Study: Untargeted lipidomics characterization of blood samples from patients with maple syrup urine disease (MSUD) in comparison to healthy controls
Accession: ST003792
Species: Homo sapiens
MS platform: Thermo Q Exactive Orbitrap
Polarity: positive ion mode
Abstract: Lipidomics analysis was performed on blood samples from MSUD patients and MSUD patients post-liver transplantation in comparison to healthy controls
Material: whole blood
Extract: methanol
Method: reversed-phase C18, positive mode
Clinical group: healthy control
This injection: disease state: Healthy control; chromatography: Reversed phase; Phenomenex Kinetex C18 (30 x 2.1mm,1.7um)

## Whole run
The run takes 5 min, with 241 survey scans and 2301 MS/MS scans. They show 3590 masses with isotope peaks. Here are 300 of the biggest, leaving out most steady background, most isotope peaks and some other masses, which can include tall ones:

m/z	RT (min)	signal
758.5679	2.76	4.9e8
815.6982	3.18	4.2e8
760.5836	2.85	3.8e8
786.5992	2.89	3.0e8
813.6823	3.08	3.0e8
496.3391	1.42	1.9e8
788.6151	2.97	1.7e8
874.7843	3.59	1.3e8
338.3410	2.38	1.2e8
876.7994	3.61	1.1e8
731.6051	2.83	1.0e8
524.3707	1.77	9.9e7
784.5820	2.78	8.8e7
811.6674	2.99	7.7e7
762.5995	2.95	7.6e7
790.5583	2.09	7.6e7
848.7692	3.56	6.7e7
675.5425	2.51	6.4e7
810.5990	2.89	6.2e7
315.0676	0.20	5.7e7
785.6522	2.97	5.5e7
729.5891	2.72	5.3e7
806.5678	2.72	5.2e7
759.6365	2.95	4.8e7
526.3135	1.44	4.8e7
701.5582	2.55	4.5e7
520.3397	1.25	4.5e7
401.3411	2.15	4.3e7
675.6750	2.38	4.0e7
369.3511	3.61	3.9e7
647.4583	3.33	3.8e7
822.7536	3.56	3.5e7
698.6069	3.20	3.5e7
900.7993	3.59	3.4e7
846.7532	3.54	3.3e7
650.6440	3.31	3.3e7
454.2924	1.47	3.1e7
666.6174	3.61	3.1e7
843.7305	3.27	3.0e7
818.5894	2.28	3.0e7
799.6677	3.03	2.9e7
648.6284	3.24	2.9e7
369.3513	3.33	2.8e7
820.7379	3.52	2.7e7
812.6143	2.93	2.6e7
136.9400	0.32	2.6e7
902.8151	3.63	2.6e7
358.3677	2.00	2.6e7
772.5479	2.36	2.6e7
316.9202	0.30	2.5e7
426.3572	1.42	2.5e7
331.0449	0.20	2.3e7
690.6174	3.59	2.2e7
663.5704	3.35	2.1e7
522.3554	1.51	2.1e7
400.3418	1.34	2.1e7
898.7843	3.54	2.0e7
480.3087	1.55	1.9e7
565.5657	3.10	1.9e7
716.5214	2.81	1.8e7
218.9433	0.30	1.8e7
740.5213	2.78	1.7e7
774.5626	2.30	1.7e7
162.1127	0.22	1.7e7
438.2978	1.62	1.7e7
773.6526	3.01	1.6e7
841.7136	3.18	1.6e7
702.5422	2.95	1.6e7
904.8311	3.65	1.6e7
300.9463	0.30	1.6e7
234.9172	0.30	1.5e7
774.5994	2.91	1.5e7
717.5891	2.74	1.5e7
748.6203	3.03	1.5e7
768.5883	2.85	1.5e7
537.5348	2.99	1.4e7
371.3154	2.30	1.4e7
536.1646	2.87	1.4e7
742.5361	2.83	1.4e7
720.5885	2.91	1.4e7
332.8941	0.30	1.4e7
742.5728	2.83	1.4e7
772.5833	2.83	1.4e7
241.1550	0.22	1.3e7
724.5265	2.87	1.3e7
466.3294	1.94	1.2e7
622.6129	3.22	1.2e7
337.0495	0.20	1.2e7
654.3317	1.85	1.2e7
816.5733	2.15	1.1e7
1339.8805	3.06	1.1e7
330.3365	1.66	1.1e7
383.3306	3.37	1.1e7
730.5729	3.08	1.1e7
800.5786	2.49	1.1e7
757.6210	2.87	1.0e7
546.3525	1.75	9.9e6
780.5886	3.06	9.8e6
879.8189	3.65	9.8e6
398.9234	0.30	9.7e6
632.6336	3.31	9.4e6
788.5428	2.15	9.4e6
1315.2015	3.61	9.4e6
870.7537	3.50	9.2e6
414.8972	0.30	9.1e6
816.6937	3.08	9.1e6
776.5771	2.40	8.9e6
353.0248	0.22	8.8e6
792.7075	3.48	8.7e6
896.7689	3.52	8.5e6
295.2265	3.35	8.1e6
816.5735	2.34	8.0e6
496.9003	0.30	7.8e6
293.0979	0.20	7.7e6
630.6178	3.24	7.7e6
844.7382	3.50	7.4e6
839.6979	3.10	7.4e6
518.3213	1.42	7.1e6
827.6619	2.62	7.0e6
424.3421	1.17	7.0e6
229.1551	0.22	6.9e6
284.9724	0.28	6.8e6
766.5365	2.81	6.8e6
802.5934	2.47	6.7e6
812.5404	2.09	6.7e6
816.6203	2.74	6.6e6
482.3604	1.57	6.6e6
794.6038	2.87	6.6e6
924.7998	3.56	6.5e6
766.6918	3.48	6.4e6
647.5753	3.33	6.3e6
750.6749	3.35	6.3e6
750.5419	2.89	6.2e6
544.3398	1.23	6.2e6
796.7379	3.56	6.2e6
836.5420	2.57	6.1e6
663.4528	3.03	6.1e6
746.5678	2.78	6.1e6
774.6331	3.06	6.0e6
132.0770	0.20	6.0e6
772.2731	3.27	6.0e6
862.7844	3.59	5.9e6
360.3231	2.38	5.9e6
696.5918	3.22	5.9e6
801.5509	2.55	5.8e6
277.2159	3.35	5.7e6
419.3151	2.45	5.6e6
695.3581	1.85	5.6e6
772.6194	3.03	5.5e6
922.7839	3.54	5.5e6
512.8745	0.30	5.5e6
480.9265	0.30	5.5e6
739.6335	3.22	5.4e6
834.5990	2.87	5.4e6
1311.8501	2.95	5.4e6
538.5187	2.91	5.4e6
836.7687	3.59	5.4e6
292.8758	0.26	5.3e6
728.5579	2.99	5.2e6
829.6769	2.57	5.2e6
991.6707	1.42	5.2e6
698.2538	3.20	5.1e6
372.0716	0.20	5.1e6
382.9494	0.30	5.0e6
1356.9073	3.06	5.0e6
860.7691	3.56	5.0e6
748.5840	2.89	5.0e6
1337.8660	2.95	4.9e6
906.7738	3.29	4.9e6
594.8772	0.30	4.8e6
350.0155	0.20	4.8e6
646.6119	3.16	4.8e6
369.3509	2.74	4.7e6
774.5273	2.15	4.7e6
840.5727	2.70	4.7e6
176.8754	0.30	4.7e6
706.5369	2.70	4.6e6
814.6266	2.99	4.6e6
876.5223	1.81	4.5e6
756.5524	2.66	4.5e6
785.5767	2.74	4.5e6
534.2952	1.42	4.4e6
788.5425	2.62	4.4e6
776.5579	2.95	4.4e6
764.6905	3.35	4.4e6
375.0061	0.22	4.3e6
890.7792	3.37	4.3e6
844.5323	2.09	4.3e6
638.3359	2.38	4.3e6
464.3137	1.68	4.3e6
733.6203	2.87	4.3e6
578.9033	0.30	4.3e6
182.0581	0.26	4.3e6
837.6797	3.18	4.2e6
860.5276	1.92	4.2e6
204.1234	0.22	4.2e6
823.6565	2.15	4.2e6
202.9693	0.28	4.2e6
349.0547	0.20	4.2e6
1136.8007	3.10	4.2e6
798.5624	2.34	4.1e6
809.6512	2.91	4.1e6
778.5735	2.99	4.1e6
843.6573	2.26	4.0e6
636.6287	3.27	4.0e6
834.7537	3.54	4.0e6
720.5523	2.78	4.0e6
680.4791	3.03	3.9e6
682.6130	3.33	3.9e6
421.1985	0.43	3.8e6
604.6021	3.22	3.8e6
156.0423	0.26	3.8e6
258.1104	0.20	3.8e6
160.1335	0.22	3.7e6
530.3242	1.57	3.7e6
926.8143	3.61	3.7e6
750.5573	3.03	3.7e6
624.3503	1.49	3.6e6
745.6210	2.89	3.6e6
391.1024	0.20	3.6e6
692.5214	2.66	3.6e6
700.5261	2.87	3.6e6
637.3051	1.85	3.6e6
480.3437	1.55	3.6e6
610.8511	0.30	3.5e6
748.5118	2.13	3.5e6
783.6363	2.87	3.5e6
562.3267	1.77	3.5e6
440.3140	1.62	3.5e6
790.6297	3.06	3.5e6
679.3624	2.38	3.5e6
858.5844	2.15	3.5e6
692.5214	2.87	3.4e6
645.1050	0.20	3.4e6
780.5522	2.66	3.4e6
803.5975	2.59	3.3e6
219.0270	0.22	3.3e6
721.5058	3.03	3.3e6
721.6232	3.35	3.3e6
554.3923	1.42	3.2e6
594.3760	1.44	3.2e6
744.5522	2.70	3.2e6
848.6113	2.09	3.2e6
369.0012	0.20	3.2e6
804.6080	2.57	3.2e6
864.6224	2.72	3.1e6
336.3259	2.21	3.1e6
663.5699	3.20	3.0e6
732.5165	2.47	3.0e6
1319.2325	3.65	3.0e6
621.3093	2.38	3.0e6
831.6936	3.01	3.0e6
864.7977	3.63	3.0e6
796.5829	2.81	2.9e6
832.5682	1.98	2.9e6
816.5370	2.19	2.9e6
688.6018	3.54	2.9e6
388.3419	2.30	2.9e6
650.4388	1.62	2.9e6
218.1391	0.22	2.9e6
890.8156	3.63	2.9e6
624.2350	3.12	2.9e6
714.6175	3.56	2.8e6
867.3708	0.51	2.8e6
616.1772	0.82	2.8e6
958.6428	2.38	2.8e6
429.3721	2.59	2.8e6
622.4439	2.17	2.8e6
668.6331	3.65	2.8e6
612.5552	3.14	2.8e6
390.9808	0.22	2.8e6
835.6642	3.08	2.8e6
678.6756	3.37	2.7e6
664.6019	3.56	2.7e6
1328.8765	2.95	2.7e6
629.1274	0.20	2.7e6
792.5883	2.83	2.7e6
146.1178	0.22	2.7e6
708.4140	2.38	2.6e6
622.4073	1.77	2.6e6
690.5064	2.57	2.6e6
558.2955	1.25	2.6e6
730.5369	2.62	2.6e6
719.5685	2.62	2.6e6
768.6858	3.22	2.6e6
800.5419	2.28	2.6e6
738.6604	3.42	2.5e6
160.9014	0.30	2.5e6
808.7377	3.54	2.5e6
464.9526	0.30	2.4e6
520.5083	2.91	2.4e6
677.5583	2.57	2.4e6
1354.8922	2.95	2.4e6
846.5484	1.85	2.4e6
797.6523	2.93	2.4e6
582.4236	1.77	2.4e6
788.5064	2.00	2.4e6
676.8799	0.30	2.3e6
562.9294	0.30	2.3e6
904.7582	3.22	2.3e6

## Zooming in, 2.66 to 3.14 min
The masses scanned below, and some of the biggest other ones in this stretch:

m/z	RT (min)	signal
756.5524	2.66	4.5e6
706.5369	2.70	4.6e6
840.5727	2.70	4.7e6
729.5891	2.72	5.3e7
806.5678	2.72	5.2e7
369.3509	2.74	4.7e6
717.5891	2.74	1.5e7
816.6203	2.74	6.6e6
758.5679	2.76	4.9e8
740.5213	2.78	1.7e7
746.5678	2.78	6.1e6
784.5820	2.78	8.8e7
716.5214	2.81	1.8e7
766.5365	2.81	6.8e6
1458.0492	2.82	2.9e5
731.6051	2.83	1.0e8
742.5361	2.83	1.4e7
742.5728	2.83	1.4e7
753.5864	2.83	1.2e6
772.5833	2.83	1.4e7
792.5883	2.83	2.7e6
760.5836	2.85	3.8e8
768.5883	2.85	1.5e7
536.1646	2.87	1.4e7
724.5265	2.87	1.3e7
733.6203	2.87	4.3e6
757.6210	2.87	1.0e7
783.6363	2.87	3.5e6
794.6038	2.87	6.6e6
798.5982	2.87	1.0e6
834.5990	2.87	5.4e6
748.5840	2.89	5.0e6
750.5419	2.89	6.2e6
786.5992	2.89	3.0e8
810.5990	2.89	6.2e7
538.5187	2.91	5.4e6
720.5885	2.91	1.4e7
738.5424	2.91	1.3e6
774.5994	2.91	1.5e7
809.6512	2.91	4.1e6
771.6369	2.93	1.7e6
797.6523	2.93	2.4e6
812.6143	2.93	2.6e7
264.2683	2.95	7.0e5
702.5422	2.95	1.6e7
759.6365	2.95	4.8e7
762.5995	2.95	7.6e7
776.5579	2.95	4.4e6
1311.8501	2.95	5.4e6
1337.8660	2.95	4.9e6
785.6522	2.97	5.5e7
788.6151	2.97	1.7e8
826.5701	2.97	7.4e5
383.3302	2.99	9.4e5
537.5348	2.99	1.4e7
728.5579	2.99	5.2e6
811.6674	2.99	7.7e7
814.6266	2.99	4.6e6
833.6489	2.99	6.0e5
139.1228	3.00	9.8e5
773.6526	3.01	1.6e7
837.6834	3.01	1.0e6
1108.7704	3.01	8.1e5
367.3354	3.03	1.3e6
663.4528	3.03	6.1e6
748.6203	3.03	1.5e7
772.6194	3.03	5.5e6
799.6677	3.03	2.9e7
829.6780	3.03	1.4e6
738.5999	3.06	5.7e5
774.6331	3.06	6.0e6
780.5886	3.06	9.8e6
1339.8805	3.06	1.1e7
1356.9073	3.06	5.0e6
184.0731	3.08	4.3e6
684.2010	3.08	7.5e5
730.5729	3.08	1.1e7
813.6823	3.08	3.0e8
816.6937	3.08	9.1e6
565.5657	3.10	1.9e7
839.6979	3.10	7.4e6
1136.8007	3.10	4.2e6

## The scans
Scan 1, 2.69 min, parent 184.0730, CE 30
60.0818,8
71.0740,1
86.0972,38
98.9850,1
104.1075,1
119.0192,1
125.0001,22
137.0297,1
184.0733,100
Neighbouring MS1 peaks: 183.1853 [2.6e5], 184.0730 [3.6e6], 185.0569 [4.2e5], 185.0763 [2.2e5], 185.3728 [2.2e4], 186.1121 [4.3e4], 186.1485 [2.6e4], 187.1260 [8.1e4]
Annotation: The ion is C5H15NO4P+. May be an in-source fragment.
Annotated peaks:
- 184.0733 = precursor
- 125.0001 = C2H6O4P+ loss of C3H9N
- 86.0972 = C5H12N+ loss of H3PO4
- 60.0818 = C3H10N+

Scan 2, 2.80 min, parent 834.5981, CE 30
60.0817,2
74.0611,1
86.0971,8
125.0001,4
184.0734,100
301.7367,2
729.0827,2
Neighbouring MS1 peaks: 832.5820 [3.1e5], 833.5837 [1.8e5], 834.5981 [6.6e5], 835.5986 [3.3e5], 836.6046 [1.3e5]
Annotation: PC 40:6, C48H84NO8P, [M+H]+; phosphatidylcholine by its class-specific fragments.
Annotated peaks:
- 184.0734 = C5H15NO4P+
- 86.0971 = C5H12N+

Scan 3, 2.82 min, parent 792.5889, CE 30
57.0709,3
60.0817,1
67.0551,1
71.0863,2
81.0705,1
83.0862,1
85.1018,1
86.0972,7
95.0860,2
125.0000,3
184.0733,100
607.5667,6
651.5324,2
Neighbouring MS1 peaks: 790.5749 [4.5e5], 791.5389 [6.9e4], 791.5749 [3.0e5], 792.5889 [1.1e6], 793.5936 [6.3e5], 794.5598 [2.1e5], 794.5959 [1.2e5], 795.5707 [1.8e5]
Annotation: [M+H]+ of PC O-38:6, C46H82NO7P (rule-based lipid annotation).
Annotated peaks:
- 607.5667 = C39H75O4+
- 184.0733 = C5H15NO4P+
- 86.0972 = C5H12N+

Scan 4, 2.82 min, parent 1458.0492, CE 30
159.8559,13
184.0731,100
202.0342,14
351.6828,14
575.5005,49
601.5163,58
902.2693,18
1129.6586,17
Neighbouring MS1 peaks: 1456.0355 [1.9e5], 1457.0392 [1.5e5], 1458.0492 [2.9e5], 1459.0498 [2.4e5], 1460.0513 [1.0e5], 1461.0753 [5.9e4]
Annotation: Ion formula probably C78H152N2NaO16P2+. Another ion of the same compound would help confirm this. Some main peaks are unassigned, so the spectrum may be mixed.

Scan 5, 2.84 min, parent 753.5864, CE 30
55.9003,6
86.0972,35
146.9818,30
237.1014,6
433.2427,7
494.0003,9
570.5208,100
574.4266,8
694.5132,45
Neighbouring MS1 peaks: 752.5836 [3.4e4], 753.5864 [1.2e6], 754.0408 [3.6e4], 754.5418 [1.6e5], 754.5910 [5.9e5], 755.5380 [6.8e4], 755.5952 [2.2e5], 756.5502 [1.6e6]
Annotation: [M+Na]+ of SM 36:1;O2, C41H83N2O6P.
Annotated peaks:
- 86.0972 = C5H12N+

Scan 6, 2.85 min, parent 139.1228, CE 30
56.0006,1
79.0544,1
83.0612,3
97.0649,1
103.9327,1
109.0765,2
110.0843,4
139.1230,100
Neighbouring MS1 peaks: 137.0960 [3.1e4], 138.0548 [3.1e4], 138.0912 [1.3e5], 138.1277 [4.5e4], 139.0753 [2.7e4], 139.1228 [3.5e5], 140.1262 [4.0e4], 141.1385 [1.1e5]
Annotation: Likely formula C8H14N2 ([M+H]+, ion C8H15N2+).
Annotated peaks:
- 139.1230 = precursor
- 109.0765 = C6H9N2+ loss of C2H6
- 83.0612 = C4H7N2+ loss of C4H8
- 79.0544 = C6H7+ loss of C2H8N2

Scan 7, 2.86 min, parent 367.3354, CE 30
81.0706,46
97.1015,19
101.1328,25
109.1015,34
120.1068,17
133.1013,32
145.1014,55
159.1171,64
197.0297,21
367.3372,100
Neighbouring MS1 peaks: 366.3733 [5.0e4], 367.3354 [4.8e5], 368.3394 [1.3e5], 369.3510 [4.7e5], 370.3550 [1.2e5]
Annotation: Ion formula probably C27H43+. Class: Steroids and steroid derivatives.
Annotated peaks:
- 367.3372 = precursor
- 159.1171 = C12H15+
- 145.1014 = C11H13+
- 133.1013 = C10H13+
- 109.1015 = C8H13+
- 101.1328 = C7H17+
- 97.1015 = C7H13+
- 81.0706 = C6H9+

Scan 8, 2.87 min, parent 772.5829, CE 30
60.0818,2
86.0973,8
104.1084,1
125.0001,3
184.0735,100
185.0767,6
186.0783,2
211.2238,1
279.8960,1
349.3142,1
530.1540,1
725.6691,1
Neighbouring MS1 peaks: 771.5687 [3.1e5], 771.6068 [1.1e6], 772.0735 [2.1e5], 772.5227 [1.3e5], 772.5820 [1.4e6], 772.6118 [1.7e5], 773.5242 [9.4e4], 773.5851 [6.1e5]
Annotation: The ion is C43H83NO8P+. Class: Glycerophospholipids.
Annotated peaks:
- 184.0735 = C5H15NO4P+
- 86.0973 = C5H12N+

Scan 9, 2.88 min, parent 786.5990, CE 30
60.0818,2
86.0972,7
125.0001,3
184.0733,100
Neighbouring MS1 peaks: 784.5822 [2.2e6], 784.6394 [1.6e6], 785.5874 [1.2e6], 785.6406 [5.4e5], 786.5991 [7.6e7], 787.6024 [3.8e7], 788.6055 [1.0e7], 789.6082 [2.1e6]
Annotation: The ion is C44H85NO8P+. Class: Glycerophospholipids.
Annotated peaks:
- 86.0972 = C5H12N+

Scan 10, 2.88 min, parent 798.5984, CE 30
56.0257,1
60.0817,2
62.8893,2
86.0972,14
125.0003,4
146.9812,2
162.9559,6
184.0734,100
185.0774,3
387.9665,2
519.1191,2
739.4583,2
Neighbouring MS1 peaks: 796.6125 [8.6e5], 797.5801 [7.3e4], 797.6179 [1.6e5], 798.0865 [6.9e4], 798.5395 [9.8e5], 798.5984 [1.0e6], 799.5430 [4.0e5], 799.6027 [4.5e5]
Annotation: The ion is C45H85NO8P+. Class: Glycerophospholipids.
Annotated peaks:
- 184.0734 = C5H15NO4P+
- 125.0003 = C2H6O4P+
- 86.0972 = C5H12N+

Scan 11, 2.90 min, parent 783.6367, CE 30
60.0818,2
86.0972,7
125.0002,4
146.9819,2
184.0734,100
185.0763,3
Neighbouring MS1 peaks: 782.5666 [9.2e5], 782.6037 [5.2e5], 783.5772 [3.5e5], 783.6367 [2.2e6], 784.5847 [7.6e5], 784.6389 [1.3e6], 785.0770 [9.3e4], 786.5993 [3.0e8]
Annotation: [M+H]+ of SM 40:3;O2, C45H87N2O6P (rule-based lipid annotation). Only the total of carbons and double bonds is known.
Annotated peaks:
- 184.0734 = C5H15NO4P+
- 86.0972 = C5H12N+

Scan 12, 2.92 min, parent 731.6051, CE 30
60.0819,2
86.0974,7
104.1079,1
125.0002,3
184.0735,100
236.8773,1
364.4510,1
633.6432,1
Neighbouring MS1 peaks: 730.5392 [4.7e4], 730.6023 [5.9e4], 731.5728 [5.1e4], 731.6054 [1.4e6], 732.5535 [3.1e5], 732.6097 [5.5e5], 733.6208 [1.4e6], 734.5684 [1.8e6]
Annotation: Appears at about the same time as scan 5, and together they fit one molecule, C41H83N2O6P, as [M+Na]+ there and [M+H]+ here. sphingomyelin; SM 36:1;O2; C41H83N2O6P; [M+H]+.
Annotated peaks:
- 184.0735 = C5H15NO4P+
- 86.0974 = C5H12N+

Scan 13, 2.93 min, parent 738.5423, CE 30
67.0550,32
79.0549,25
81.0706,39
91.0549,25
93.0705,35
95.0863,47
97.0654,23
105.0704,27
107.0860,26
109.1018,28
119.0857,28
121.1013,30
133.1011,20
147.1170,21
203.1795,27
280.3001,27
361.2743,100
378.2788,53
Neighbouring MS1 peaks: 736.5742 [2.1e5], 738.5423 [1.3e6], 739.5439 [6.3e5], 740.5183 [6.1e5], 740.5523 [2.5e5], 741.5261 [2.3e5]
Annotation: The ion is C42H77NO7P+. Class: Glycerophospholipids.
Annotated peaks:
- 378.2788 = C19H41NO4P+
- 361.2743 = C23H37O3+
- 280.3001 = C19H38N+
- 203.1795 = C15H23+
- 147.1170 = C11H15+
- 133.1011 = C10H13+
- 121.1013 = C9H13+
- 119.0857 = C9H11+
- 109.1018 = C8H13+
- 107.0860 = C8H11+
- 105.0704 = C8H9+
- 97.0654 = C6H9O+
- 95.0863 = C7H11+
- 93.0705 = C7H9+
- 91.0549 = C7H7+
- 81.0706 = C6H9+
- 79.0549 = C6H7+
- 67.0550 = C5H7+

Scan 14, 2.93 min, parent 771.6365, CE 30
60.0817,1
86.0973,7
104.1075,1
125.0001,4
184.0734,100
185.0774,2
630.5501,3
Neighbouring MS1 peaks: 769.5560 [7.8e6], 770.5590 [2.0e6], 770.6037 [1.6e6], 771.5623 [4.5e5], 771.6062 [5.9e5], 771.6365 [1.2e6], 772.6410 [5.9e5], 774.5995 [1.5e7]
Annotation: Lipid: SM 39:2;O2 (C44H87N2O6P, [M+H]+).
Annotated peaks:
- 184.0734 = C5H15NO4P+
- 86.0973 = C5H12N+

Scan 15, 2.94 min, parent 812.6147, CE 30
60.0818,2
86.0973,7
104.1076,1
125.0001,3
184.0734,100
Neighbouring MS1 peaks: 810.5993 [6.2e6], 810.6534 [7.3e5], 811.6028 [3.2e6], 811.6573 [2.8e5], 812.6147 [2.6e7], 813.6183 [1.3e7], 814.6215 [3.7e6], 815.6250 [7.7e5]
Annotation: Level 3: PC 38:3 | C46H86NO8P | [M+H]+.
Annotated peaks:
- 184.0734 = C5H15NO4P+
- 86.0973 = C5H12N+

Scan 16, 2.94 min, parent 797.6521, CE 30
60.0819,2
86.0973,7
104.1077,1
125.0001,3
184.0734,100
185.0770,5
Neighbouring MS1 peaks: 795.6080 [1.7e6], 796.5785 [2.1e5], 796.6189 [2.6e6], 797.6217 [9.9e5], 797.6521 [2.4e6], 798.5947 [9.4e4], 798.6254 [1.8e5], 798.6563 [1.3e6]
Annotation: The ion is C46H90N2O6P+. Class: Sphingolipids.
Annotated peaks:
- 184.0734 = C5H15NO4P+
- 86.0973 = C5H12N+

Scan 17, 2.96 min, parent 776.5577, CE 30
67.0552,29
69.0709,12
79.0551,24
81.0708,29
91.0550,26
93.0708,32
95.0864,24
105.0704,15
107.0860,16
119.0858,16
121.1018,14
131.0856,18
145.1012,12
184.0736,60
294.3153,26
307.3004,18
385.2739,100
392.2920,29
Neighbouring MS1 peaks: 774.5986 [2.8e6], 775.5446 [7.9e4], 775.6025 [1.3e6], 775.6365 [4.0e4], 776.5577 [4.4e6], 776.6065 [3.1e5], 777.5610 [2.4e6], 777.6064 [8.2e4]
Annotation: The ion is C45H79NO7P+. Class: Glycerophospholipids.
Annotated peaks:
- 307.3004 = C21H39O+
- 184.0736 = C5H15NO4P+
- 145.1012 = C11H13+
- 131.0856 = C10H11+
- 121.1018 = C9H13+
- 119.0858 = C9H11+
- 107.0860 = C8H11+
- 105.0704 = C8H9+
- 95.0864 = C7H11+
- 93.0708 = C7H9+
- 91.0550 = C7H7+
- 81.0708 = C6H9+
- 79.0551 = C6H7+
- 69.0709 = C5H9+
- 67.0552 = C5H7+

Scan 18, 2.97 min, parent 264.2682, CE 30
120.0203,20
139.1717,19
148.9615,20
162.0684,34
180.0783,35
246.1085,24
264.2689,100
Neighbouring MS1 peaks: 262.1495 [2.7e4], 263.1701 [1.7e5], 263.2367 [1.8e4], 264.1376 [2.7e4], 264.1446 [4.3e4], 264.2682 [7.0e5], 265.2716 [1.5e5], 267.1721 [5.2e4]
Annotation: Ion formula probably C18H34N+. May be an in-source fragment. Some main peaks are unassigned, so the spectrum may be mixed.

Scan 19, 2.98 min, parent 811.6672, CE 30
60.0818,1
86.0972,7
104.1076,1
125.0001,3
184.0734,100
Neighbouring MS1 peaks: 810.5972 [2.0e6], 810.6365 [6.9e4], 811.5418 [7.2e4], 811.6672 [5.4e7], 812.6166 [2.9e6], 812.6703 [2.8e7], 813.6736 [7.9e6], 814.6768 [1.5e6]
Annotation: sphingomyelin; SM 42:3;O2; C47H91N2O6P; [M+H]+.
Annotated peaks:
- 184.0734 = C5H15NO4P+
- 86.0972 = C5H12N+

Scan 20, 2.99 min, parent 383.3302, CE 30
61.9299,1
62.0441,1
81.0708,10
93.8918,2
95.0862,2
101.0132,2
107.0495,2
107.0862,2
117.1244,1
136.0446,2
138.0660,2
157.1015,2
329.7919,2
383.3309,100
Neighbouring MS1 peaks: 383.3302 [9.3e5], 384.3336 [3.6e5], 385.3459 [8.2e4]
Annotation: Ion formula probably C27H43O+.
Annotated peaks:
- 383.3309 = precursor
- 157.1015 = C12H13+
- 107.0862 = C8H11+
- 107.0495 = C7H7O+
- 95.0862 = C7H11+
- 81.0708 = C6H9+
Chance of each structure:
- 3,5-cholestadien-7-one, CC(C)CCCC(C)C1CCC2C3C(=O)C=C4C=CCCC4(C)C3CCC12C as [M+H]+, p=29%
- CC(C)CCCC(C)C1CCC2C3C(C=O)=C4C=CCCC4(C)C3CCC12C as [M+H]+, p=12%
- 7-Oxocholesterol, CC(C)CCCC(C)C1CCC2C3C(=O)C=C4CC(O)CCC4(C)C3CCC12C as [M+H-H2O]+, p=8%
- other, p=51%

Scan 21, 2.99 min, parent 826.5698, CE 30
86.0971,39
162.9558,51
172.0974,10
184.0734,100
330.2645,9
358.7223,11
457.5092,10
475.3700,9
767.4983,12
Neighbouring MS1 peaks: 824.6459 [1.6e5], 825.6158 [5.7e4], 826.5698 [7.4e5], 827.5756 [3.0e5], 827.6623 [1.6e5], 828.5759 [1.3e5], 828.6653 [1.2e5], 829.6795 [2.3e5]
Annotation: The ion is C47H82NNaO7P+. Class: Glycerophospholipids. Another ion of the same compound would help confirm this.
Annotated peaks:
- 330.2645 = C18H36NO4+
- 172.0974 = C8H14NO3+
- 86.0971 = C5H12N+

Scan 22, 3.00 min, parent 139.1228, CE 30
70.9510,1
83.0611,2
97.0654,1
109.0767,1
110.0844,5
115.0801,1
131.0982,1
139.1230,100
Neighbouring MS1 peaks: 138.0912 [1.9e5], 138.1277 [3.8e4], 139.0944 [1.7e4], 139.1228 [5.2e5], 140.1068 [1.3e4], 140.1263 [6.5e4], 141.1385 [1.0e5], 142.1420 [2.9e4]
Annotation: Likely formula C8H14N2 ([M+H]+, ion C8H15N2+).
Annotated peaks:
- 139.1230 = precursor
- 109.0767 = C6H9N2+ loss of C2H6
- 83.0611 = C4H7N2+ loss of C4H8

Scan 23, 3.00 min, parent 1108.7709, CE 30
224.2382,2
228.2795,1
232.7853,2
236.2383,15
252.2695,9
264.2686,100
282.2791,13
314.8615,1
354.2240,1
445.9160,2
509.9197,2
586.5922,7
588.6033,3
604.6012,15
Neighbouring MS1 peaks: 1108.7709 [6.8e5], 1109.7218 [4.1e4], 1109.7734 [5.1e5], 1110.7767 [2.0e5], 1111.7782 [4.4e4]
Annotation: Ion formula probably C58H110NO18+. This spectrum alone may not be enough to confirm it.

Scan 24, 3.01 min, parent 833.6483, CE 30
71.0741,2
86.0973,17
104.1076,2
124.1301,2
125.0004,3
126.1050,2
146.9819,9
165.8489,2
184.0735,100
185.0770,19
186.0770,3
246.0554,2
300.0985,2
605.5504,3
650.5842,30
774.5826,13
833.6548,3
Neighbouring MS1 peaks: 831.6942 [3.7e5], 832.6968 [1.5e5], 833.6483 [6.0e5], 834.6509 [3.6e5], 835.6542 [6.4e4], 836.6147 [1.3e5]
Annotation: Elutes with scan 19, and the two masses fit one molecule, C47H91N2O6P, as [M+H]+ there and [M+Na]+ here. That would make the ion C47H91N2NaO6P+.
Annotated peaks:
- 833.6548 = precursor
- 774.5826 = C44H82NNaO6P+ loss of C3H9N
- 86.0973 = C5H12N+

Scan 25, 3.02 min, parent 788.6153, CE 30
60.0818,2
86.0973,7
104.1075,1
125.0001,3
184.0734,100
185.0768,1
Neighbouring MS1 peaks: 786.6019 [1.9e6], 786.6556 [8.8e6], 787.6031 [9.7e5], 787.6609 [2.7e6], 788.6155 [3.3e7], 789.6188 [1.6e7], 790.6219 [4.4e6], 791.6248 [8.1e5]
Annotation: PC 36:1, C44H86NO8P, [M+H]+; phosphatidylcholine by its class-specific fragments. Sum composition; the individual chains are not resolved.
Annotated peaks:
- 184.0734 = C5H15NO4P+
- 86.0973 = C5H12N+

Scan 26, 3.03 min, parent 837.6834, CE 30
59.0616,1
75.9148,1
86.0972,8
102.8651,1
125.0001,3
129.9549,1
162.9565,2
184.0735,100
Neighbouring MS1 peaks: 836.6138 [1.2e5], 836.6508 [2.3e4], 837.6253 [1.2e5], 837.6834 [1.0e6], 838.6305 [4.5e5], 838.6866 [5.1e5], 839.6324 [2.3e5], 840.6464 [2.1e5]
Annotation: Likely formula C49H93N2O6P ([M+H]+, ion C49H94N2O6P+).
Annotated peaks:
- 184.0735 = C5H15NO4P+
- 86.0972 = C5H12N+

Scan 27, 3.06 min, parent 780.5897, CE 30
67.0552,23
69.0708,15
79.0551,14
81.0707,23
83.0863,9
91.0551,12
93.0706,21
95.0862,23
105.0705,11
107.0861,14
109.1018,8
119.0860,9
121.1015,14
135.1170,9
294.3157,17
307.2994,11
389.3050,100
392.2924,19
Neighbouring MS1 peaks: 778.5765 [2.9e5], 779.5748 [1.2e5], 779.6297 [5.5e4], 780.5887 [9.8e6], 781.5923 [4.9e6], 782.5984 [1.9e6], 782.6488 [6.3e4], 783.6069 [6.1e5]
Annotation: The ion is C45H83NO7P+. Class: Glycerophospholipids.
Annotated peaks:
- 392.2924 = C24H40O4+•
- 294.3157 = C20H40N+
- 135.1170 = C10H15+
- 121.1015 = C9H13+
- 119.0860 = C9H11+
- 109.1018 = C8H13+
- 107.0861 = C8H11+
- 105.0705 = C8H9+
- 95.0862 = C7H11+
- 93.0706 = C7H9+
- 91.0551 = C7H7+
- 83.0863 = C6H11+
- 81.0707 = C6H9+
- 79.0551 = C6H7+
- 69.0708 = C5H9+
- 67.0552 = C5H7+

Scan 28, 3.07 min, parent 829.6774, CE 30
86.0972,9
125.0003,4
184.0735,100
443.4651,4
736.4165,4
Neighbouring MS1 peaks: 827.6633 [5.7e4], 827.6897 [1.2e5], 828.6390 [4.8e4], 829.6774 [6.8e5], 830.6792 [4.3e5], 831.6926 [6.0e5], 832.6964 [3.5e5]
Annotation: Likely the lipid SM 42:2;O3 (C47H93N2O7P, [M+H]+).
Annotated peaks:
- 443.4651 = C32H59+
- 184.0735 = C5H15NO4P+
- 86.0972 = C5H12N+

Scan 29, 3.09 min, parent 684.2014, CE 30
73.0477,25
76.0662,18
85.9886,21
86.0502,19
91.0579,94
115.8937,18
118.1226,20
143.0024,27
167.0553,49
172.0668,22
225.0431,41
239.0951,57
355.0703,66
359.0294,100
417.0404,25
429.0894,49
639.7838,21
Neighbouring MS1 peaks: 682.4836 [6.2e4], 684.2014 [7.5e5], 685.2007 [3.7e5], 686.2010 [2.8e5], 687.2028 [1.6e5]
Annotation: Reads as siloxane background ion.

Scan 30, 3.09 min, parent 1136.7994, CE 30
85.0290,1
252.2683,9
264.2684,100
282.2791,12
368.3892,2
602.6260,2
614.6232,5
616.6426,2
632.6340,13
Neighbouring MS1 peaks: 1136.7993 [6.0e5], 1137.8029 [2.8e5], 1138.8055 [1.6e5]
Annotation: Ion formula probably C60H114NO18+. Another ion of the same compound would help confirm this.

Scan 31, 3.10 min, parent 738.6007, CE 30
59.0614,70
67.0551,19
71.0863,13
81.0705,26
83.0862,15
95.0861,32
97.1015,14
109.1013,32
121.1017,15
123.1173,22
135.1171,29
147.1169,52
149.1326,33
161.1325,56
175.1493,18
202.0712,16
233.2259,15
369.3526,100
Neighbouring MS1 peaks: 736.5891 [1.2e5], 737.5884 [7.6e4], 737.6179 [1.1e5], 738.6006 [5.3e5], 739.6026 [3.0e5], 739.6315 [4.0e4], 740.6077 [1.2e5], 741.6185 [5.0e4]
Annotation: Tentatively CCCCCC(O)C=CC1C(O)CC(=O)C1CC=CCCCC(=O)OC1CCC2(C)C(=CCC3C2CCC2(C)C(C(C)CCCC(C)C)CCC32)C1 or a related isomer (C47H76O5, [M+NH4]+). Class: Steroids and steroid derivatives.
Annotated peaks:
- 369.3526 = C27H45+
- 202.0712 = C8H12NO5+
- 175.1493 = C13H19+
- 161.1325 = C12H17+
- 149.1326 = C11H17+
- 147.1169 = C11H15+
- 135.1171 = C10H15+
- 123.1173 = C9H15+
- 121.1017 = C9H13+
- 109.1013 = C8H13+
- 97.1015 = C7H13+
- 95.0861 = C7H11+
- 83.0862 = C6H11+
- 81.0705 = C6H9+
- 71.0863 = C5H11+
- 67.0551 = C5H7+
Chance of each structure for C47H76O5 [M+NH4]+:
- CCCCCC(O)C=CC1C(O)CC(=O)C1CC=CCCCC(=O)OC1CCC2(C)C(=CCC3C2CCC2(C)C(C(C)CCCC(C)C)CCC32)C1, p=41%
- other, p=59%

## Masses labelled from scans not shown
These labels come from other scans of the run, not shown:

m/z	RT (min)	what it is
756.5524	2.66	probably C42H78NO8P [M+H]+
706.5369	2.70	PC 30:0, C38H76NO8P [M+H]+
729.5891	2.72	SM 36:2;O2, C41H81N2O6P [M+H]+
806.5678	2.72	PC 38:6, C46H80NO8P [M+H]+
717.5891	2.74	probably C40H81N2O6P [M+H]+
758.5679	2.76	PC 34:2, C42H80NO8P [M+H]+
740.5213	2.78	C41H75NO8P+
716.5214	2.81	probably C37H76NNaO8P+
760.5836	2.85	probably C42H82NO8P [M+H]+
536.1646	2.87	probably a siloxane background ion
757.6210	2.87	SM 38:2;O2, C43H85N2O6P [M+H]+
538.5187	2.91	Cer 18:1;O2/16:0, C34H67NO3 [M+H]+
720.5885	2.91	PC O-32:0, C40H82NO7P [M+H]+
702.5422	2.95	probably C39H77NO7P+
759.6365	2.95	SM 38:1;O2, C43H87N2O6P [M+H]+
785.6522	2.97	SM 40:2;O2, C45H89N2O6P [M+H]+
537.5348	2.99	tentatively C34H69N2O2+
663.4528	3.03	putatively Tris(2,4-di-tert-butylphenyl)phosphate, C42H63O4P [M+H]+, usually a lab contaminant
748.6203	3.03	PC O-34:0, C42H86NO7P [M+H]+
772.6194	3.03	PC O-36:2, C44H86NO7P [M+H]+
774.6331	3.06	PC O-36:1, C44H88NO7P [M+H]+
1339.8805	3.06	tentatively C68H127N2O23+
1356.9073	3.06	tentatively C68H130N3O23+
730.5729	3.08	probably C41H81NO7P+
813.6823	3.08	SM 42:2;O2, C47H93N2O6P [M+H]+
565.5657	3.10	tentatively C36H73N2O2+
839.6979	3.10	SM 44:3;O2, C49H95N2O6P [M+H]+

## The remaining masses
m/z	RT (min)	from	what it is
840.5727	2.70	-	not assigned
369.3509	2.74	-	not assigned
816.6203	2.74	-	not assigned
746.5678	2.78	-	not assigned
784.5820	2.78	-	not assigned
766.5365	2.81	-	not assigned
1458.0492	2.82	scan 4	tentatively C78H152N2NaO16P2+ (the spectrum may be mixed)
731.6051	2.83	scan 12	SM 36:1;O2, C41H83N2O6P [M+H]+
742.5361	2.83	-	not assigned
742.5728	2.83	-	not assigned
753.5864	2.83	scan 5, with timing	probably [M+Na]+ of the molecule that gives 731.6051 (SM 36:1;O2)
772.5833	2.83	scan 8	C43H83NO8P+
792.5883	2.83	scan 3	PC O-38:6, C46H82NO7P [M+H]+
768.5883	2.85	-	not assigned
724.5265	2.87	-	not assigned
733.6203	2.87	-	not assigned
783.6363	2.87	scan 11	SM 40:3;O2, C45H87N2O6P [M+H]+
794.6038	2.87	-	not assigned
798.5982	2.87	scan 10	C45H85NO8P+
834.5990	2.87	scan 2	PC 40:6, C48H84NO8P [M+H]+
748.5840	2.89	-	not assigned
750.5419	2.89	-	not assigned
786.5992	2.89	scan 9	C44H85NO8P+
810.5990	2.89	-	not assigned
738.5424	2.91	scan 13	C42H77NO7P+
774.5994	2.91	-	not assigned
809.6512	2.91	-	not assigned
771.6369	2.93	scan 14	SM 39:2;O2, C44H87N2O6P [M+H]+
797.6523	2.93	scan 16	C46H90N2O6P+
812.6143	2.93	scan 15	PC 38:3, C46H86NO8P [M+H]+
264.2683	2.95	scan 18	tentatively C18H34N+ (the spectrum may be mixed)
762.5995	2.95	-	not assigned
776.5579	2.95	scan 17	C45H79NO7P+
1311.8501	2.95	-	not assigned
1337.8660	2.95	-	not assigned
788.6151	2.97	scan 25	PC 36:1, C44H86NO8P [M+H]+
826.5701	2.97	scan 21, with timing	probably C47H82NNaO7P+, though it may just be [M+K]+ of the molecule that gives 788.6151 (PC 36:1)
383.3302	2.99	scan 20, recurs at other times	tentatively C27H43O+ (perhaps background, or a peak's tail)
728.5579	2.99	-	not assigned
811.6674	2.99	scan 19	SM 42:3;O2, C47H91N2O6P [M+H]+
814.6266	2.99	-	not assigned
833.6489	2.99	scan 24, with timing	probably [M+Na]+ of the molecule that gives 811.6674 (SM 42:3;O2)
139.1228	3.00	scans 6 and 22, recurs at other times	probably C8H14N2 [M+H]+ (perhaps background, or a peak's tail)
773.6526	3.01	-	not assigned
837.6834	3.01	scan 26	probably C49H93N2O6P [M+H]+
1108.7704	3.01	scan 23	tentatively C58H110NO18+
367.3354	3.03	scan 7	tentatively C27H43+
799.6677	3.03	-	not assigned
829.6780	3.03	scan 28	likely SM 42:2;O3, C47H93N2O7P [M+H]+
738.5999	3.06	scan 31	tentatively CCCCCC(O)C=CC1C(O)CC(=O)C1CC=CCCCC(=O)OC1CCC2(C)C(=CCC3C2CCC2(C)C(C(C)CCCC(C)C)CCC32)C1 or an isomer, C47H76O5 [M+NH4]+
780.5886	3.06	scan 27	C45H83NO7P+
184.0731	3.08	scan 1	C5H15NO4P+
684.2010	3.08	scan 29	probably a siloxane background ion
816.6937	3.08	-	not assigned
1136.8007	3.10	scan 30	tentatively C60H114NO18+

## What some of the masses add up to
- At 2.83 min, 2 masses probably come from one molecule, SM 36:1;O2 (C41H83N2O6P): 731.6051 [M+H]+ and 753.5864 [M+Na]+.
- At 2.99 min, 2 masses probably come from one molecule, SM 42:3;O2 (C47H91N2O6P): 811.6674 [M+H]+ and 833.6489 [M+Na]+.